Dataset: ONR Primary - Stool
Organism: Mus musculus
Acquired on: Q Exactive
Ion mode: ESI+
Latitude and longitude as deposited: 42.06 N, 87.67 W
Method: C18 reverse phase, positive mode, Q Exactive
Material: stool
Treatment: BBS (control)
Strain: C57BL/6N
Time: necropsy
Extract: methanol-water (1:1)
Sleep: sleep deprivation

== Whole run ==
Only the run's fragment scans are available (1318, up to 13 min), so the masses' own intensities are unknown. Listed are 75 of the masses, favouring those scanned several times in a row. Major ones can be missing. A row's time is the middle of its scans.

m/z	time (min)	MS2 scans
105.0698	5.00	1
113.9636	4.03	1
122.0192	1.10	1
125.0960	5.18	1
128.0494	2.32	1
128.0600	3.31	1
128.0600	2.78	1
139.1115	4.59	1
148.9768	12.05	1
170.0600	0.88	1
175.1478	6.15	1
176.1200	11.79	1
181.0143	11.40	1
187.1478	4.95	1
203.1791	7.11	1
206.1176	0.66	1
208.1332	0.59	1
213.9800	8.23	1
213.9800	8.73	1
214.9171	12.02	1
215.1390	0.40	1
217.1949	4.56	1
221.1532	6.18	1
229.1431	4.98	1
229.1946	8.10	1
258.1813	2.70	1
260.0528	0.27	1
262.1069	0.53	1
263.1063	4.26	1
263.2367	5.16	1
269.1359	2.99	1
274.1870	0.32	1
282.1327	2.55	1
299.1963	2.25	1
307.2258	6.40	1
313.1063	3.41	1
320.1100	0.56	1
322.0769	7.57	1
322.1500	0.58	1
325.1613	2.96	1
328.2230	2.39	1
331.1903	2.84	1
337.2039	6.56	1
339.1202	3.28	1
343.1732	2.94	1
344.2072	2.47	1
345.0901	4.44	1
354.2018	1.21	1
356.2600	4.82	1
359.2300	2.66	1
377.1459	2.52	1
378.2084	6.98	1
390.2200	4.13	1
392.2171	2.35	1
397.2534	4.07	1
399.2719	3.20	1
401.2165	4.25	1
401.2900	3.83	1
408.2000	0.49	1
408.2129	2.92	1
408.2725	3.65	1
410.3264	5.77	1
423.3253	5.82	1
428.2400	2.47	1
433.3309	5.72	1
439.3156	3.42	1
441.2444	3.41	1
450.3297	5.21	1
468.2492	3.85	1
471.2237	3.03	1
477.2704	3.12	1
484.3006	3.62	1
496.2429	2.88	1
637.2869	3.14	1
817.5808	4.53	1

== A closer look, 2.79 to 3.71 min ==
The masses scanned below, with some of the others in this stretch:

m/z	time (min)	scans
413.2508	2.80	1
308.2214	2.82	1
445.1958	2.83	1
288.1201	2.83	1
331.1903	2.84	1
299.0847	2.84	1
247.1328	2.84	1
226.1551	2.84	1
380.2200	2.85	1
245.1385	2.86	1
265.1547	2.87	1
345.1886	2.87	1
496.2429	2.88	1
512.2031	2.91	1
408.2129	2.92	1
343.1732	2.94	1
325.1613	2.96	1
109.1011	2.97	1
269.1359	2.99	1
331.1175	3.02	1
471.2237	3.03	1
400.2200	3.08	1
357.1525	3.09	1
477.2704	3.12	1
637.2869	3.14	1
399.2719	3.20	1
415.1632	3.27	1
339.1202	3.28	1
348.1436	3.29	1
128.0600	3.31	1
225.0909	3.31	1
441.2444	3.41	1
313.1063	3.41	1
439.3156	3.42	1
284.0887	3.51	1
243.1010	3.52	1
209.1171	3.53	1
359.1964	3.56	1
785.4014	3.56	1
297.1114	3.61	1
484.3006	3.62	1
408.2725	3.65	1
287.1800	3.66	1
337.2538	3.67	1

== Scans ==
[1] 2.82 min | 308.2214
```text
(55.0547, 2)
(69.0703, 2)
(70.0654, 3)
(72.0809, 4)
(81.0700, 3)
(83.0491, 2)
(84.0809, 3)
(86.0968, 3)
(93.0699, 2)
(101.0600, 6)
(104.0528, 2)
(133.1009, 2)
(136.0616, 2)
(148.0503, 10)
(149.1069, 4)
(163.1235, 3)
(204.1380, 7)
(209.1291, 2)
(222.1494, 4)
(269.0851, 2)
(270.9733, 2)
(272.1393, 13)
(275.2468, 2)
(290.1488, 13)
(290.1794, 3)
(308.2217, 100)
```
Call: The ion is C18H30NO3+. This scan alone may not settle the call.

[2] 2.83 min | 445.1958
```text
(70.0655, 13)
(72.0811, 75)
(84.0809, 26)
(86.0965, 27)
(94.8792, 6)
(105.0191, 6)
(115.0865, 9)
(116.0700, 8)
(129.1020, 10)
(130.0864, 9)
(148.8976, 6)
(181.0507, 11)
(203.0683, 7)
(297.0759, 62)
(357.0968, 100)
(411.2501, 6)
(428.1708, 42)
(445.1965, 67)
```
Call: Precursor loses NH3 to 428.1708. By mass alone: 129.1020 C6H13N2O+, 86.0965 C5H12N+, 84.0809 C5H10N+, 72.0811 C4H10N+, 70.0655 C4H8N+. Possible markers: 86.0965 (leucine or isoleucine immonium), 84.0809 (lysine or pipecolate immonium). Ranked ion formulas (unconfirmed): C24H25N6O3+, score 0.10.

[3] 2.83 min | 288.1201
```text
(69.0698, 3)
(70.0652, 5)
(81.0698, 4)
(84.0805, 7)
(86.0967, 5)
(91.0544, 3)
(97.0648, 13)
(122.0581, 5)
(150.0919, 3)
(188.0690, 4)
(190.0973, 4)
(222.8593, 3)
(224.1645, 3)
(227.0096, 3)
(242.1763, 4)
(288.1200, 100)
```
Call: Peaks explained: 122.0581 C5H9NNaO+, 97.0648 C6H9O+, 84.0805 C5H10N+, 70.0652 C4H8N+. Tentative composition C14H19NNaO4+.
Structure candidates for C14H19NO4 [M+Na]+, most likely first: O=C(O)CCCCCN1C(=O)C2CC=CCC2C1=O: 0.10; not listed: 0.90

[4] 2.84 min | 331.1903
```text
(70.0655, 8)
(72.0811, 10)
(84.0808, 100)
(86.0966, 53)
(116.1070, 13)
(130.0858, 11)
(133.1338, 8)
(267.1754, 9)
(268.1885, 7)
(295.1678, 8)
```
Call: Tentatively Intoplicine, Cc1cnc(NCCCN(C)C)c2c1[nH]c1ccc3cc(O)ccc3c12 (C21H24N4O, [M+H-H2O]+).
Structure candidates for C21H24N4O [M+H-H2O]+, most likely first: Intoplicine, Cc1cnc(NCCCN(C)C)c2c1[nH]c1ccc3cc(O)ccc3c12: 0.64; not listed: 0.36

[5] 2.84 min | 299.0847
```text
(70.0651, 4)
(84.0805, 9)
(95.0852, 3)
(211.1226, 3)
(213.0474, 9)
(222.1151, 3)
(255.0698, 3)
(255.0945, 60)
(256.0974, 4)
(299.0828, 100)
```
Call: Precursor loses CO2 to 255.0945. By mass alone: 84.0805 C5H10N+, 70.0651 C4H8N+. Possible markers: 84.0805 (lysine or pipecolate immonium). Ranked ion formulas (unconfirmed): C16H15N2O2S+, score 0.66; C10H16N2NaO7+, score 0.34. Top candidate: [M+H]+ of C16H14N2O2S.

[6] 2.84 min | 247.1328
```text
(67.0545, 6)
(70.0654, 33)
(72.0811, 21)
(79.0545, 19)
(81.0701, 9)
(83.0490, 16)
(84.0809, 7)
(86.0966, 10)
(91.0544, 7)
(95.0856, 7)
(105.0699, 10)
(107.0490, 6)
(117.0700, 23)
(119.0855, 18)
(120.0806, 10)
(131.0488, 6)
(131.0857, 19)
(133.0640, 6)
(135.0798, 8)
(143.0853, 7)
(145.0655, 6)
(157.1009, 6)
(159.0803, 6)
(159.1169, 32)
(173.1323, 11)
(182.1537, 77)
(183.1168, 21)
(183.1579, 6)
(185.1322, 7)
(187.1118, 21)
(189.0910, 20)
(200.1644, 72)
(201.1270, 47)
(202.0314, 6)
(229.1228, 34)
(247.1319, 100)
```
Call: Precursor loses H2O to 229.1228, CH2O2 to 201.1270, C2H4O2 to 187.1118, CH2O2 + H2O to 183.1168. By mass alone: 159.1169 C12H15+, 131.0857 C10H11+, 117.0700 C9H9+, 72.0811 C4H10N+, 70.0654 C4H8N+. Possible markers: 70.0654 (proline immonium).

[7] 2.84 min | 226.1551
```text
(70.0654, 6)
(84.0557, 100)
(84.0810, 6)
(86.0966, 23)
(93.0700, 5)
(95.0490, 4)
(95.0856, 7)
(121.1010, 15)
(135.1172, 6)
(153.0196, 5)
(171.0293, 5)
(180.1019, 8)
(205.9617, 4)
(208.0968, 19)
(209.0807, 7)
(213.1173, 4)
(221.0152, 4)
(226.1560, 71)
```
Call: C11H20N3O2+; most likely C11H19N3O2 as [M+H]+. No structure assigned. This scan alone may not settle the call.
Structure candidates for C11H19N3O2 [M+H]+, most likely first: CC(C)=CCCC(C(=O)O)C1CNC(N)=N1: 0.13; CC1CCCC(C2CNC(N)=N2)C(=O)OC1: 0.03; not listed: 0.84

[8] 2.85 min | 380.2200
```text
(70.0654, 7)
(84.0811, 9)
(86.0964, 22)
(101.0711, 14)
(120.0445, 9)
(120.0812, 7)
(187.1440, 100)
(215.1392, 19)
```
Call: By mass alone: 120.0812 C8H10N+, 101.0711 C4H9N2O+, 86.0964 C5H12N+, 84.0811 C5H10N+, 70.0654 C4H8N+. Possible markers: 86.0964 (leucine or isoleucine immonium). Ranked ion formulas (unconfirmed): C16H34N3O5S+, score 0.17.

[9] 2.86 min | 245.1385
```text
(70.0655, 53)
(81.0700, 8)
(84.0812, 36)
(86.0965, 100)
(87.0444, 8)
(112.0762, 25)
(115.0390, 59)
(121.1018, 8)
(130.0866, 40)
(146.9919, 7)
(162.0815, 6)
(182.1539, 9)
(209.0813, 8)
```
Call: By mass alone: 115.0390 C5H7O3+, 112.0762 C6H10NO+, 86.0965 C5H12N+, 84.0812 C5H10N+, 70.0655 C4H8N+. Possible markers: 86.0965 (leucine or isoleucine immonium), 84.0812 (lysine or pipecolate immonium), 70.0655 (proline immonium).

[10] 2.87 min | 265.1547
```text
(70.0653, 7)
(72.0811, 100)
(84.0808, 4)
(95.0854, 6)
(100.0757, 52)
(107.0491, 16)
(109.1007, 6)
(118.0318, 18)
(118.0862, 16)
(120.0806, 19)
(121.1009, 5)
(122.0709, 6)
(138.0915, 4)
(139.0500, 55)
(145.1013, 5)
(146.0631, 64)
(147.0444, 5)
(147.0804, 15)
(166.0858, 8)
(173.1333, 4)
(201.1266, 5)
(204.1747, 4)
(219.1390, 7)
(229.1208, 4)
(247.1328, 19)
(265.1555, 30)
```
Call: Assigned product ions: 139.0500 C6H7N2O2+, 120.0806 C8H10N+, 100.0757 C5H10NO+, 72.0811 C4H10N+. C14H21N2O3+; most likely C14H20N2O3 as [M+H]+. No structure assigned.

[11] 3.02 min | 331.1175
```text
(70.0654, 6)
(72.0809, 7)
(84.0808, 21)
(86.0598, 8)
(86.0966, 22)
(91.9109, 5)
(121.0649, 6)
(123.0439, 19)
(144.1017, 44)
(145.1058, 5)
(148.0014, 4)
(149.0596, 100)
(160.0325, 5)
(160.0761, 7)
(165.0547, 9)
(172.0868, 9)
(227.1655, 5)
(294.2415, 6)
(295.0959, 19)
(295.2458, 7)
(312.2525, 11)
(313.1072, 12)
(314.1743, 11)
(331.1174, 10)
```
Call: Precursor loses H2O to 313.1072, 2 H2O to 295.0959. By mass alone: 172.0868 C10H10N3+, 144.1017 C7H14NO2+, 123.0439 C7H7O2+, 86.0966 C5H12N+, 84.0808 C5H10N+. Possible markers: 86.0966 (leucine or isoleucine immonium), 84.0808 (lysine or pipecolate immonium). Ranked ion formulas (unconfirmed): C11H19N6O4S+, score 0.30.

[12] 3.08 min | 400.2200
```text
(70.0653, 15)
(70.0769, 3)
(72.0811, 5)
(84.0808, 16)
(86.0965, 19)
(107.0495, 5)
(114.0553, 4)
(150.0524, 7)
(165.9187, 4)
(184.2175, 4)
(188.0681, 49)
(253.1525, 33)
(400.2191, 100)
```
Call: Tentative composition C20H31N3NaO4+.

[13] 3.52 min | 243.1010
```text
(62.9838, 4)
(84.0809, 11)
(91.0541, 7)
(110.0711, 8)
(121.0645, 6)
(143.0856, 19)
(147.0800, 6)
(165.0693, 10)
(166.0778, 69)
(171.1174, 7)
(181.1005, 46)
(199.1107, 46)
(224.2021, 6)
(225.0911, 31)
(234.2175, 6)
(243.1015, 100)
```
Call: Precursor loses H2O to 225.0911, CO2 to 199.1107. By mass alone: 171.1174 C13H15+, 143.0856 C11H11+, 110.0711 C5H8N3+, 91.0541 C7H7+, 84.0809 C5H10N+. Possible markers: 84.0809 (lysine or pipecolate immonium).

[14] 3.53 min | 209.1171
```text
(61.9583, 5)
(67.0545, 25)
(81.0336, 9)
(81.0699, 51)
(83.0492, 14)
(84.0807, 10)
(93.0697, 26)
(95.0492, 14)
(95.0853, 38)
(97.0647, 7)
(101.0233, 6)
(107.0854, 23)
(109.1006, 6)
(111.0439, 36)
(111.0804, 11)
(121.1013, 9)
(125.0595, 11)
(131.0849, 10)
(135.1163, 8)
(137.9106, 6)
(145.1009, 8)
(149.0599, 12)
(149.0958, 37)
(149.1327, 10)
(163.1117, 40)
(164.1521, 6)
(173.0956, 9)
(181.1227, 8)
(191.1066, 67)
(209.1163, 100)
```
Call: Precursor loses H2O to 191.1066, 2 H2O to 173.0956, CH2O2 to 163.1117, C2H4O2 to 149.0958. By mass alone: 163.1117 C11H15O+, 149.0958 C10H13O+, 111.0439 C6H7O2+, 95.0853 C7H11+, 81.0699 C6H9+.

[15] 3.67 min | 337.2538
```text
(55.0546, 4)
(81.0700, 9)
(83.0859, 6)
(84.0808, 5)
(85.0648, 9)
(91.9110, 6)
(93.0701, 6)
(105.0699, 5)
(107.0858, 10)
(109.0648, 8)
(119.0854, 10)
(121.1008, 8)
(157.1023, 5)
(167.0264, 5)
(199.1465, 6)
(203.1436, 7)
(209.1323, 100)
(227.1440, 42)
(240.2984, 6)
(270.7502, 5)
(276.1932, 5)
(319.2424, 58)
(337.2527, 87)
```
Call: Precursor loses H2O to 319.2424. Assigned product ions: 319.2424 C24H31+, 209.1323 C16H17+, 119.0854 C9H11+, 107.0858 C8H11+. Tentative composition C24H33O+.

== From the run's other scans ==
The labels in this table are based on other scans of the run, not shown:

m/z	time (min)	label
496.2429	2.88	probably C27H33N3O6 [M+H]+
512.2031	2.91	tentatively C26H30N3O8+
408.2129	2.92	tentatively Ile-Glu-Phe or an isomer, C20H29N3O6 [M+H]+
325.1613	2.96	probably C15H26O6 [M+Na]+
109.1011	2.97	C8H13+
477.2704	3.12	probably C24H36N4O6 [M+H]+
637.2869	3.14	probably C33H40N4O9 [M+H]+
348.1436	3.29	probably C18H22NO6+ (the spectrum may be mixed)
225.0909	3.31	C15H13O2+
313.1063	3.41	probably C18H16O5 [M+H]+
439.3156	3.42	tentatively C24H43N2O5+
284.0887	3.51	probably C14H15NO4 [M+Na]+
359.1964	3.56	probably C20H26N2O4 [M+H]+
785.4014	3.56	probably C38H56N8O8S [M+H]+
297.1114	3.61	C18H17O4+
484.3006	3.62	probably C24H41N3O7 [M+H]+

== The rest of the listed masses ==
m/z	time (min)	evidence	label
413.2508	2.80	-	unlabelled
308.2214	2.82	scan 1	probably C18H30NO3+
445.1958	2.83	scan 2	unlabelled
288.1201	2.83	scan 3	tentatively C14H19NNaO4+
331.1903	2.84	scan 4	tentatively Intoplicine, C21H24N4O [M+H-H2O]+
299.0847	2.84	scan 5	unlabelled
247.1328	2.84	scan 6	unlabelled
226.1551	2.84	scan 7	probably C11H19N3O2 [M+H]+
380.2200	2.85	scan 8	unlabelled
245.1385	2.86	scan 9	unlabelled
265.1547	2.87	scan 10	probably C14H20N2O3 [M+H]+
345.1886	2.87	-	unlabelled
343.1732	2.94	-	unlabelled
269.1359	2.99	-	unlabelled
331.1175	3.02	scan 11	unlabelled
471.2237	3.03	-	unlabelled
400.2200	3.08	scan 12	tentatively C20H31N3NaO4+
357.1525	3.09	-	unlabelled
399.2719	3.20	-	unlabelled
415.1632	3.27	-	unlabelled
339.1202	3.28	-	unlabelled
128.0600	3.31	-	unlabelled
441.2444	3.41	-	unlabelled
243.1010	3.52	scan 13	unlabelled
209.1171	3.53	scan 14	unlabelled
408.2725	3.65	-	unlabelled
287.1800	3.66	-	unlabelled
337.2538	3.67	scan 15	tentatively C24H33O+